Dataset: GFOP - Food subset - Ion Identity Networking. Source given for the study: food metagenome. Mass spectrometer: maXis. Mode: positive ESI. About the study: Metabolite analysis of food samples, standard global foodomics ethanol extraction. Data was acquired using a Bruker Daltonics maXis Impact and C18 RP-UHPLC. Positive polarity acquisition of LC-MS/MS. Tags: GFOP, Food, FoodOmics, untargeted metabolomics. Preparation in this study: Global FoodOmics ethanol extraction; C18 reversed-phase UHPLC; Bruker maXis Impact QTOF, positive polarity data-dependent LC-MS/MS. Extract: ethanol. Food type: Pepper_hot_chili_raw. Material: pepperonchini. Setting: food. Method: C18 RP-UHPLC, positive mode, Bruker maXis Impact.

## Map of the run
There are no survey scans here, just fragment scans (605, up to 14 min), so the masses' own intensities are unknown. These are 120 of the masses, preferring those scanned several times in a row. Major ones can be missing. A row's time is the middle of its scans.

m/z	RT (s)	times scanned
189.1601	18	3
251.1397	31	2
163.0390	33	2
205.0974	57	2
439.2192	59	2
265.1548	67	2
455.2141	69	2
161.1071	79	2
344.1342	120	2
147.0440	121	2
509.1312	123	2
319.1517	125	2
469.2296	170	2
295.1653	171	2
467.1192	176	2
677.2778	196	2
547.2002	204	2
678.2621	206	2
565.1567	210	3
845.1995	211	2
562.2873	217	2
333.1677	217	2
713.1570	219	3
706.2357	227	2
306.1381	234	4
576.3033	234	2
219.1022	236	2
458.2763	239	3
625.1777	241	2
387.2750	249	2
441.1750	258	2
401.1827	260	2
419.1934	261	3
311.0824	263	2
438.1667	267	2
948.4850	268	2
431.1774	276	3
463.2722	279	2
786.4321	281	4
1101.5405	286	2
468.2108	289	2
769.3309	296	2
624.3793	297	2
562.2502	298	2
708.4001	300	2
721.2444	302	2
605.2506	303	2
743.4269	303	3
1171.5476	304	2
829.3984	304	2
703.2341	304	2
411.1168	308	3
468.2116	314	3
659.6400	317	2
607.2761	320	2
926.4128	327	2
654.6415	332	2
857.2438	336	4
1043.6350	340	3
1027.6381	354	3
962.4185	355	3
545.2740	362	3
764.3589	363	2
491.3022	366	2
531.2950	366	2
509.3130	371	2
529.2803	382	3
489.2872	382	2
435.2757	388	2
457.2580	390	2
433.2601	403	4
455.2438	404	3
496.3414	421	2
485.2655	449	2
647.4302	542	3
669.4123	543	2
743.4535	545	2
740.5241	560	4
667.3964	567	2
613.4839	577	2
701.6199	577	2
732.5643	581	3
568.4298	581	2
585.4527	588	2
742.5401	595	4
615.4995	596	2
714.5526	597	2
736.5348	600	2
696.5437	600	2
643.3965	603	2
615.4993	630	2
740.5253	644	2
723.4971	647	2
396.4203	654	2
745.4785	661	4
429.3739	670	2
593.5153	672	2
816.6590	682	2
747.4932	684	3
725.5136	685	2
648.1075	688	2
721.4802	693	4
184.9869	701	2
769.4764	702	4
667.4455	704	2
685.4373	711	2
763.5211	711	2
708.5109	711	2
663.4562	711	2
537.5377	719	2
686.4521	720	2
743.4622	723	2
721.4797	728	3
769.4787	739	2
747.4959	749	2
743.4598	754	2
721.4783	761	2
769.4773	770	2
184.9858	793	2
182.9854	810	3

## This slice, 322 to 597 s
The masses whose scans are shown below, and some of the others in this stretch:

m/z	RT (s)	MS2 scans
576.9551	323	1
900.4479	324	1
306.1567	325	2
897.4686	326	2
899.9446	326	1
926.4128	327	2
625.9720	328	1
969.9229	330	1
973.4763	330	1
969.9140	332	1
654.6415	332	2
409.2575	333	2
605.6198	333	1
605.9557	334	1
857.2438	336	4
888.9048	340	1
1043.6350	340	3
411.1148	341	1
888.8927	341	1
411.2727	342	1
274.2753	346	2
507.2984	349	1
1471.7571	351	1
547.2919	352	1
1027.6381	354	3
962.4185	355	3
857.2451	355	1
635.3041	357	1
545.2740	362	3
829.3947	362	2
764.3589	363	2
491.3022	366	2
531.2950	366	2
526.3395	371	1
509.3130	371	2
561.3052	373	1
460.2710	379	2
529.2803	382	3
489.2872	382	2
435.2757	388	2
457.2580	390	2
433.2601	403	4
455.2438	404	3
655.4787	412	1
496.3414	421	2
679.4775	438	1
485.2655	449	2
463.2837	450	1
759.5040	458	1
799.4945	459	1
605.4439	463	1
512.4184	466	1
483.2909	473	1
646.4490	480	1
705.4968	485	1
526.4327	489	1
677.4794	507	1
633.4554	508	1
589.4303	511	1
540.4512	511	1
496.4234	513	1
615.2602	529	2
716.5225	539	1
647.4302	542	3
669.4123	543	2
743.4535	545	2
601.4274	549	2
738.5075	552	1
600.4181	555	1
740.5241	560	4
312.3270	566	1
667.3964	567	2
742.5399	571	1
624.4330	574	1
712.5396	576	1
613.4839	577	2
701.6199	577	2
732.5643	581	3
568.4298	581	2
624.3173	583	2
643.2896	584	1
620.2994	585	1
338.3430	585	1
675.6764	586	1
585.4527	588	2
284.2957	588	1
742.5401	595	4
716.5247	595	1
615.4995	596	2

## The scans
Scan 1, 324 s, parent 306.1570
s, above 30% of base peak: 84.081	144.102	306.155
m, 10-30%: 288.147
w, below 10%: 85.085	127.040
Mass differences fit H2O to 288.147. Fragments with one fitting formula: 84.081 C5H10N+. Commonly read as 84.081 (lysine or pipecolate immonium), though other structures fit. Formula candidates: C13H24NO7+, score 0.35. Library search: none.

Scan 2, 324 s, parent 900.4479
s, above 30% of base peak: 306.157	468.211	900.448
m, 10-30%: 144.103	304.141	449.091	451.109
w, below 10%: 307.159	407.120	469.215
Fragments with one fitting formula: 144.103 C7H14NO2+. No formula scored well. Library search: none.

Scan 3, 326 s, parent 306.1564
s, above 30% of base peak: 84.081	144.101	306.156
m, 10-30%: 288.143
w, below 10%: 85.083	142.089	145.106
Formula candidates: C13H24NO7+, score 0.71; C14H28NO2S2+, score 0.14. If right, neutral C13H23NO7, [M+H]+. Assuming C13H24NO7+: fragment formulas: 288.143 C13H22NO6+, 144.101 C7H14NO2+, 84.081 C5H10N+. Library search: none.

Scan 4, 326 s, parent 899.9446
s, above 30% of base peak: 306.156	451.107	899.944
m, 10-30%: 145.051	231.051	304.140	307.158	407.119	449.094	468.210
No formula scored well. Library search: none.

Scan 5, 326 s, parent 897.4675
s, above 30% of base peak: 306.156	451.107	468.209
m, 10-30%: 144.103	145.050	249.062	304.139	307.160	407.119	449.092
Fragments with one fitting formula: 144.103 C7H14NO2+. No formula scored well. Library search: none.

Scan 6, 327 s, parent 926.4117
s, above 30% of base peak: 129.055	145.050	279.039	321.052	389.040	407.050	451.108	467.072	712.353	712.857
Fragments with one fitting formula: 129.055 C6H9O3+. No formula scored well. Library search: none.

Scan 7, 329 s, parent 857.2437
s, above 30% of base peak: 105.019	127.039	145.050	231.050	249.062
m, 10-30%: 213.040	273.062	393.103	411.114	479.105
Fragments with one fitting formula: 127.039 C6H7O3+, 105.019 C3H5O4+. No formula scored well. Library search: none.

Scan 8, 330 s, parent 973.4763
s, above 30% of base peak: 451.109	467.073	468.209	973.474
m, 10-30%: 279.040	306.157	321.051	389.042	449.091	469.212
No formula scored well. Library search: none.

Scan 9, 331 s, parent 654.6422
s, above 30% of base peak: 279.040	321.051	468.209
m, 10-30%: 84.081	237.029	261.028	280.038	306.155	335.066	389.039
Best ion formula, uncertain: C41H84NO4+. The call may need more than this one scan. Some main peaks are unassigned, so the spectrum may be mixed.

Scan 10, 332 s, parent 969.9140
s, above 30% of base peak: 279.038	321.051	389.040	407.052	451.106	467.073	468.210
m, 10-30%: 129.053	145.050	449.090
No formula scored well. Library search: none.

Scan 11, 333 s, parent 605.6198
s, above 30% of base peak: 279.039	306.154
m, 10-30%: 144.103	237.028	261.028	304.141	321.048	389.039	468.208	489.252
No formula scored well. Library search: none.

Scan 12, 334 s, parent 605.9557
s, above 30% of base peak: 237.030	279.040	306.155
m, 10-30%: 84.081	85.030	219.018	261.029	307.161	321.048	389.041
Fragments with one fitting formula: 84.081 C5H10N+. Commonly read as 84.081 (lysine or pipecolate immonium), though other structures fit. No formula scored well. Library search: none.

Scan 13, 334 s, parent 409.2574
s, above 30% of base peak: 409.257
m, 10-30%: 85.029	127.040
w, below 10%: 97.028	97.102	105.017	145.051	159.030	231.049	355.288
Fragments with one fitting formula: 127.040 C6H7O3+, 85.029 C4H5O2+. No formula scored well. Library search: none.

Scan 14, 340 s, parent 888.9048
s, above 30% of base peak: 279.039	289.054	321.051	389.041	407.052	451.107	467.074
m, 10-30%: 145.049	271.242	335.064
No formula scored well. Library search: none.

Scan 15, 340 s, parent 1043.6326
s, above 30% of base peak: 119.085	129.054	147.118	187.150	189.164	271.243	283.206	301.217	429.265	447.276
Fragments with one fitting formula: 147.118 C11H15+, 119.085 C9H11+. No formula scored well. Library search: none.

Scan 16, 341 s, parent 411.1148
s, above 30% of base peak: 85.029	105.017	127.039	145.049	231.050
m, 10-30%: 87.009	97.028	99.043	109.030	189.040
Best ion formula, uncertain: C15H23O13+.
Possible structures for C15H24O14 [M+H-H2O]+ (probability): 11% O=C(O)CC(=O)OCC1OC(OC2C(CO)OC(O)C(O)C2O)C(O)C(O)C1O (in silico) | 6% O=C(O)CC(=O)OCC1OC(OCC2OC(O)C(O)C(O)C2O)C(O)C(O)C1O (in silico) | 83% not listed
Peaks: 231.050: C9H11O7+ | 189.040: C7H9O6+ | 145.049: C6H9O4+ | 127.039: C6H7O3+ | 99.043: C5H7O2+ | 97.028: C5H5O2+ | 85.029: C4H5O2+

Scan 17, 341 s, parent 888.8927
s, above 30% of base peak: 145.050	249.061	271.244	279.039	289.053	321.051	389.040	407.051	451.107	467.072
No formula scored well. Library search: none.

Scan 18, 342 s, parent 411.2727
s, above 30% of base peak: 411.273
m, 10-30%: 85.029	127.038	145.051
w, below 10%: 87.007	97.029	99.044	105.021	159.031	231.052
Fragments with one fitting formula: 99.044 C5H7O2+, 97.029 C5H5O2+, 85.029 C4H5O2+. No formula scored well. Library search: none.

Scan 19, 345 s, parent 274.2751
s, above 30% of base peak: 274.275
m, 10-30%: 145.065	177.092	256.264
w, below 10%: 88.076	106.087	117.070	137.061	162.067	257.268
Composition C16H36NO2+; not identified further.

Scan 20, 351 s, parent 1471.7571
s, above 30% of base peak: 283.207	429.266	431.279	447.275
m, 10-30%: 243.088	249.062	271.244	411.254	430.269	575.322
No formula scored well. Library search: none.

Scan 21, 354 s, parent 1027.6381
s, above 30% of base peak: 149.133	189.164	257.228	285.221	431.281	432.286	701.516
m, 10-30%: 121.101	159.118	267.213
Fragments with one fitting formula: 149.133 C11H17+, 121.101 C9H13+. No formula scored well. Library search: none.

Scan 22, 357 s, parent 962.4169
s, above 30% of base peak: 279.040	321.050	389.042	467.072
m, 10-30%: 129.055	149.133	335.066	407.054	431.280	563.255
Fragments with one fitting formula: 149.133 C11H17+, 129.055 C6H9O3+. No formula scored well. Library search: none.

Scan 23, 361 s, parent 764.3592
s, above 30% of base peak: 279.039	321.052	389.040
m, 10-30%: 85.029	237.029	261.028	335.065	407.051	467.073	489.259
Fragments with one fitting formula: 85.029 C4H5O2+. No formula scored well. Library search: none.

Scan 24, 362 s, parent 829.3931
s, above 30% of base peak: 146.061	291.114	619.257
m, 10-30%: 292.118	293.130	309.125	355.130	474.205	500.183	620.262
No formula scored well. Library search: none.

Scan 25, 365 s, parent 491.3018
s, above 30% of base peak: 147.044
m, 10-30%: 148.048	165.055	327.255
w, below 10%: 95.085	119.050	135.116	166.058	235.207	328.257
Likely formula C28H42O7 ([M+H]+, ion C28H43O7+).
Peaks: 327.255: C19H35O4+ | 165.055: C9H9O3+ | 147.044: C9H7O2+ | 119.050: C8H7O+

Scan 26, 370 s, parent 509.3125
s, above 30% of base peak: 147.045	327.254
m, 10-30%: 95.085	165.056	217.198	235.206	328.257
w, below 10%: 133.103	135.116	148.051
Best ion formula, uncertain: C28H45O8+. This ion alone may not settle the call.
Peaks: 327.254: C19H35O4+ | 235.206: C16H27O+ | 147.045: C9H7O2+ | 95.085: C7H11+

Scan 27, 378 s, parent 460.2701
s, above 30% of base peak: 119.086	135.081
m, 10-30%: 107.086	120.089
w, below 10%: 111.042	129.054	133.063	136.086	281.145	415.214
Fragments with one fitting formula: 135.081 C9H11O+, 119.086 C9H11+, 107.086 C8H11+. No formula scored well. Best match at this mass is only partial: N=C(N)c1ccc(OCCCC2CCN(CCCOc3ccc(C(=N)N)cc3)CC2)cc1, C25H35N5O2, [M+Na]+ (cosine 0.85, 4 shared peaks).

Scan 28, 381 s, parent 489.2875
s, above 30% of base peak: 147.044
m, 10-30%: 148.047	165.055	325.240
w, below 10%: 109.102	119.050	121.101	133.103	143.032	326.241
Composition C28H41O7+; not identified further.
Peaks: 165.055: C9H9O3+ | 147.044: C9H7O2+ | 119.050: C8H7O+ | 109.102: C8H13+

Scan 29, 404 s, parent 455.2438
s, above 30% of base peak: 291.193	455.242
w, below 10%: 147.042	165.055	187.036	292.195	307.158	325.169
Likely formula C25H36O6 ([M+Na]+, ion C25H36NaO6+).
Peaks: 455.242: precursor | 291.193: C16H28NaO3+ | 187.036: C9H8NaO3+ | 165.055: C9H9O3+ | 147.042: C7H8NaO2+

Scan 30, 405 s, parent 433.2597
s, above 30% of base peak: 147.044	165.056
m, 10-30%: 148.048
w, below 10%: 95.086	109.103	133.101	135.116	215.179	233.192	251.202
Appears at about the same time as scan 29, and together they fit one molecule, C25H36O6, as [M+Na]+ there and [M+H]+ here. That would make the ion C25H37O6+.
Peaks: 165.056: C9H9O3+ | 147.044: C9H7O2+ | 135.116: C10H15+ | 133.101: C10H13+ | 95.086: C7H11+

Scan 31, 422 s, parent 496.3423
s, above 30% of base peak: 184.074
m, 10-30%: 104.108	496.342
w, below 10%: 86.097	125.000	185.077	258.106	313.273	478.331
lysophosphatidylcholine; LPC 16:0; C24H50NO7P; [M+H]+.
Peaks: 496.342: precursor | 478.331: C24H49NO6P+ (loss of H2O) | 313.273: C19H37O3+ | 184.074: C5H15NO4P+ | 125.000: C2H6O4P+ | 104.108: C5H14NO+ | 86.097: C5H12N+

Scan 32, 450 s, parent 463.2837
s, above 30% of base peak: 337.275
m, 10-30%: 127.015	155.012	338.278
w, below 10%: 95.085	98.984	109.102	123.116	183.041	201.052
Tentatively CCCCCC=CCC=CCCCCCCCC(=O)OCC(O)COP(=O)(O)OCC or a related isomer (C23H43O7P, [M+H]+).
Possible structures for C23H43O7P [M+H]+ (probability): 41% CCCCCC=CCC=CCCCCCCCC(=O)OCC(O)COP(=O)(O)OCC | 5% CCCCCC=CCC=CCCCCCCCC(=O)OC(CO)COP(=O)(O)OCC (in silico) | 54% not listed
Peaks: 337.275: C21H37O3+ | 201.052: C5H14O6P+ | 183.041: C5H12O5P+ | 127.015: C2H8O4P+ | 123.116: C9H15+ | 109.102: C8H13+ | 98.984: H4O4P+ | 95.085: C7H11+

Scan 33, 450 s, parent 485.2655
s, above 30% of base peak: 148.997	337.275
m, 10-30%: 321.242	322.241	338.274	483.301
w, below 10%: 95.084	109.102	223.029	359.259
Comes out with scan 32, and the two masses fit one molecule, C23H43O7P, as [M+H]+ there and [M+Na]+ here. Tentatively CCCCCC=CCC=CCCCCCCCC(=O)OCC(O)COP(=O)(O)OCC or a related isomer (C23H43O7P, [M+Na]+).
Possible structures for C23H43O7P [M+Na]+ (probability): 35% CCCCCC=CCC=CCCCCCCCC(=O)OCC(O)COP(=O)(O)OCC | 7% CCCCCC=CCC=CCCCCCCCC(=O)OCC(O)COP(=O)(OC)OC (in silico) | 58% not listed
Peaks: 337.275: C21H37O3+ | 321.242: C20H33O3+ | 148.997: C2H7NaO4P+ | 109.102: C8H13+

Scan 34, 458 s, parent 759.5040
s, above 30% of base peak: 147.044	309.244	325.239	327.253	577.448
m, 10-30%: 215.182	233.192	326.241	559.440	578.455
No formula scored well. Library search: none.

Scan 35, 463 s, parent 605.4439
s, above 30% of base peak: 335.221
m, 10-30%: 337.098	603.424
Best ion formula, uncertain: C36H61O7+.
Peaks: 335.221: C20H31O4+

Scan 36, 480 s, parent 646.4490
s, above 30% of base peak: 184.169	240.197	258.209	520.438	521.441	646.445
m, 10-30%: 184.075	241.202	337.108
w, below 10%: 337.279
Tentatively the lipid PC 26:2 (C34H64NO8P, [M+H]+).
Peaks: 646.445: precursor | 520.438: C32H58NO4+ | 184.169: C11H22NO+ | 184.075: C12H10NO+

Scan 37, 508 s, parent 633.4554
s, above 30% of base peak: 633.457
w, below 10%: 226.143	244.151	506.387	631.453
Best ion formula, uncertain: C32H66NaO10+. This ion alone may not settle the call.

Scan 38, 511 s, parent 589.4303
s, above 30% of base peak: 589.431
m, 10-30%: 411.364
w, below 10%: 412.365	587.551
Composition C30H62NaO9+; not identified further. This ion alone may not settle the call.

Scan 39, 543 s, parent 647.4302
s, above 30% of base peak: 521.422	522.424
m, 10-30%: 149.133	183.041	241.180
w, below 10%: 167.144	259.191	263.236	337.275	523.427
Likely formula C34H63O9P ([M+H]+, ion C34H64O9P+).
Possible structures for C34H63O9P [M+H]+ (probability): 11% CCCCCC=CCC=CCCCCCCCC(=O)OC(COC(=O)CCCCCCCCCCO)COP(=O)(O)OCC (in silico) | 5% CCCCCC=CCC=CCCCCCCCC(=O)OCC(COP(=O)(O)OCC)OC(=O)CCCCCCCCCCO (in silico) | 84% not listed
Peaks: 521.422: C32H57O5+ | 337.275: C21H37O3+ | 263.236: C18H31O+ | 259.191: C14H27O4+ | 241.180: C14H25O3+ | 183.041: C5H12O5P+ | 167.144: C11H19O+ | 149.133: C11H17+

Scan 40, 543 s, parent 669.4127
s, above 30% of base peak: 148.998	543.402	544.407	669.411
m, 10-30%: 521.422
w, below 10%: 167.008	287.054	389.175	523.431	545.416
Elutes with scan 39, and the two masses fit one molecule, C34H63O9P, as [M+H]+ there and [M+Na]+ here. The ion is then C34H63NaO9P+.
Peaks: 669.411: precursor | 545.416: C32H58NaO5+ | 523.431: C30H60NaO5+ | 521.422: C32H57O5+ | 167.008: C2H9NaO5P+ | 148.998: C2H7NaO4P+

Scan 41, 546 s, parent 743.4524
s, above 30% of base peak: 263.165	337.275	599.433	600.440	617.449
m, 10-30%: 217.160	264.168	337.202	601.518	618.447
No formula scored well. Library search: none.

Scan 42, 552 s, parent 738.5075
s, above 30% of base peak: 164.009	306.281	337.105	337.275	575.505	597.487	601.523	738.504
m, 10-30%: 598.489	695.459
Best ion formula, uncertain: C39H74NNaO8P+. Class: Glycerophospholipids.
Peaks: 738.504: precursor | 695.459: C37H69NaO8P+ (loss of C2H5N) | 575.505: C37H67O4+ | 337.275: C21H37O3+ | 164.009: C2H8NNaO4P+

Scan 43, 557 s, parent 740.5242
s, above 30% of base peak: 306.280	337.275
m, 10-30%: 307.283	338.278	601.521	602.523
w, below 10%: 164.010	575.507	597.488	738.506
LNAPE 18:2/N-18:2, CCCCCC=CCC=CCCCCCCCC(=O)NCCOP(=O)(O)OCC(O)COC(=O)CCCCCCCC=CCC=CCCCCC or a close isomer (C41H74NO8P, [M+H]+).
Possible structures for C41H74NO8P [M+H]+ (probability): 47% LNAPE 18:2/N-18:2, CCCCCC=CCC=CCCCCCCCC(=O)NCCOP(=O)(O)OCC(O)COC(=O)CCCCCCCC=CCC=CCCCCC | 53% not listed
Peaks: 601.521: C39H69O4+ | 337.275: C21H37O3+ | 306.280: C20H36NO+

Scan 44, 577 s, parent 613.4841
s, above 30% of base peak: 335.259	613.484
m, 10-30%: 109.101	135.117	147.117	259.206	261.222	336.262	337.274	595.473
Likely formula C39H64O5 ([M+H]+, ion C39H65O5+).
Peaks: 613.484: precursor | 595.473: C39H63O4+ (loss of H2O) | 337.274: C21H37O3+ | 335.259: C21H35O3+ | 261.222: C18H29O+ | 259.206: C18H27O+ | 147.117: C11H15+ | 135.117: C10H15+ | 109.101: C8H13+

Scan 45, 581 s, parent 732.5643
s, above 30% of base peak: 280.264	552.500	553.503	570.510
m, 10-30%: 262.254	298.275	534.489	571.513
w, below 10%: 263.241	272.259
Likely formula C40H77NO10 ([M+H]+, ion C40H78NO10+).
Peaks: 570.510: C34H68NO5+ | 552.500: C34H66NO4+ | 534.489: C34H64NO3+ | 298.275: C18H36NO2+ | 280.264: C18H34NO+ | 272.259: C16H34NO2+ | 262.254: C18H32N+

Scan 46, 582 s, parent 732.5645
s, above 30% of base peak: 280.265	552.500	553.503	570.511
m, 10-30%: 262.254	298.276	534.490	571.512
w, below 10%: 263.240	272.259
Likely formula C40H77NO10 ([M+H]+, ion C40H78NO10+).
Peaks: 570.511: C34H68NO5+ | 552.500: C34H66NO4+ | 534.490: C34H64NO3+ | 298.276: C18H36NO2+ | 280.265: C18H34NO+ | 272.259: C16H34NO2+ | 262.254: C18H32N+

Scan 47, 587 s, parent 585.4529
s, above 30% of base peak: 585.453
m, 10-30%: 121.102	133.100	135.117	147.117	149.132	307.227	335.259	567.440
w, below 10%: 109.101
Composition C37H61O5+; not identified further.
Peaks: 585.453: precursor | 567.440: C37H59O4+ (loss of H2O) | 335.259: C21H35O3+ | 307.227: C19H31O3+ | 149.132: C11H17+ | 147.117: C11H15+ | 135.117: C10H15+ | 133.100: C10H13+ | 121.102: C9H13+ | 109.101: C8H13+

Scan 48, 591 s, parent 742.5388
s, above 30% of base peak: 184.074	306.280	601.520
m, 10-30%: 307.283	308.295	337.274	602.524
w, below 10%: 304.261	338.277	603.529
Composition C41H77NO8P+; not identified further.
Peaks: 601.520: C39H69O4+ | 337.274: C21H37O3+ | 308.295: C20H38NO+ | 306.280: C20H36NO+ | 184.074: C5H15NO4P+

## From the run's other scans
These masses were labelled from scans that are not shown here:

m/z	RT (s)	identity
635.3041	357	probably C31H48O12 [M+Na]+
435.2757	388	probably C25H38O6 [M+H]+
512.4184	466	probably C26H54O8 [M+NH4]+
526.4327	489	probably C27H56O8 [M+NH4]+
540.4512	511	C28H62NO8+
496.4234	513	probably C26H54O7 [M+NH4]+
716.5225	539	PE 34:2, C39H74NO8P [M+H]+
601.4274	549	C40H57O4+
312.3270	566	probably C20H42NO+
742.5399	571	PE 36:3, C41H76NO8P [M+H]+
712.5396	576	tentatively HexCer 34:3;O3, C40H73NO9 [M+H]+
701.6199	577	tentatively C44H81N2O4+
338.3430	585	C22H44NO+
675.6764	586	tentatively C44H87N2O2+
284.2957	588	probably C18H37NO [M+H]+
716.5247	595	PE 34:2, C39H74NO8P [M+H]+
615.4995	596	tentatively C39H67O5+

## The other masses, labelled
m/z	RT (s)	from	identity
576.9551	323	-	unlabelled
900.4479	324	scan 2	unlabelled
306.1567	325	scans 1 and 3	unlabelled
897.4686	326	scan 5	unlabelled
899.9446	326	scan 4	unlabelled
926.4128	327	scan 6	unlabelled
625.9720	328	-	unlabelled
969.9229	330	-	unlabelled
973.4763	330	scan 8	unlabelled
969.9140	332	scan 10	unlabelled
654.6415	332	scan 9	tentatively C41H84NO4+ (the spectrum may be mixed)
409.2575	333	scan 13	unlabelled
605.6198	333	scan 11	unlabelled
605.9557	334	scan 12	unlabelled
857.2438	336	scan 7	unlabelled
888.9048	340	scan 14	unlabelled
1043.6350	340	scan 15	unlabelled
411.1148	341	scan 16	tentatively C15H23O13+
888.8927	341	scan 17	unlabelled
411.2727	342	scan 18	unlabelled
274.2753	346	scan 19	probably C16H36NO2+
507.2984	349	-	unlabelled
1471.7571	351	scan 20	unlabelled
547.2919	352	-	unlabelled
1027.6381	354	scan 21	unlabelled
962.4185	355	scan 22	unlabelled
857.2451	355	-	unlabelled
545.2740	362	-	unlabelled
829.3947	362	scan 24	unlabelled
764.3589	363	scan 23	unlabelled
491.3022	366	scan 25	probably C28H42O7 [M+H]+
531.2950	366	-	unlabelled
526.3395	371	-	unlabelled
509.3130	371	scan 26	tentatively C28H45O8+
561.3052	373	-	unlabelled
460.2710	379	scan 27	unlabelled
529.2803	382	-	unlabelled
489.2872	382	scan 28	C28H41O7+
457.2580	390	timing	probably [M+Na]+ of the molecule that gives 435.2757 (C25H38O6)
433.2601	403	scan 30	probably C25H36O6 [M+H]+
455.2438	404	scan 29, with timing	probably [M+Na]+ of the molecule that gives 433.2601 (C25H36O6)
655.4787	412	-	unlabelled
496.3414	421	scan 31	LPC 16:0, C24H50NO7P [M+H]+
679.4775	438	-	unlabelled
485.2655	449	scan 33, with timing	probably [M+Na]+ of the molecule that gives 463.2837 (tentatively CCCCCC=CCC=CCCCCCCCC(=O)OCC(O)COP(=O)(O)OCC or an isomer)
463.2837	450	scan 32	tentatively CCCCCC=CCC=CCCCCCCCC(=O)OCC(O)COP(=O)(O)OCC or an isomer, C23H43O7P [M+H]+
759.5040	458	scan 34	unlabelled
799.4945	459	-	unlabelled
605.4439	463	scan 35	tentatively C36H61O7+
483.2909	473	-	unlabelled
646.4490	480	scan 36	tentatively PC 26:2, C34H64NO8P [M+H]+
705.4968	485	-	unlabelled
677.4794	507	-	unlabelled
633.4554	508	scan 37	tentatively C32H66NaO10+
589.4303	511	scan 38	probably C30H62NaO9+
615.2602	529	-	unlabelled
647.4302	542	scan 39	probably C34H63O9P [M+H]+
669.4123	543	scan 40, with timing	probably [M+Na]+ of the molecule that gives 647.4302 (C34H63O9P)
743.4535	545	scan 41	unlabelled
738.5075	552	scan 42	tentatively C39H74NNaO8P+
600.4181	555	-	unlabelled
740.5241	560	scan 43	LNAPE 18:2/N-18:2 or an isomer, C41H74NO8P [M+H]+
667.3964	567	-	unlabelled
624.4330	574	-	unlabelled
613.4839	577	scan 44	probably C39H64O5 [M+H]+
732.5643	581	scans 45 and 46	probably C40H77NO10 [M+H]+
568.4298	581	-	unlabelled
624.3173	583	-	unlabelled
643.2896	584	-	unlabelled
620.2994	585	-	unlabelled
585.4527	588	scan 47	C37H61O5+
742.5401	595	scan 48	C41H77NO8P+

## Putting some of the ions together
- At 388 s, 2 masses probably come from one molecule, C25H38O6: 435.2757 [M+H]+ and 457.2580 [M+Na]+.
- At 403 s, 2 masses probably come from one molecule, C25H36O6: 433.2601 [M+H]+ and 455.2438 [M+Na]+.
- At 450 s, 2 masses probably come from one molecule, tentatively CCCCCC=CCC=CCCCCCCCC(=O)OCC(O)COP(=O)(O)OCC or an isomer (C23H43O7P): 463.2837 [M+H]+ and 485.2655 [M+Na]+.
- At 542 s, 2 masses probably come from one molecule, C34H63O9P: 647.4302 [M+H]+ and 669.4123 [M+Na]+.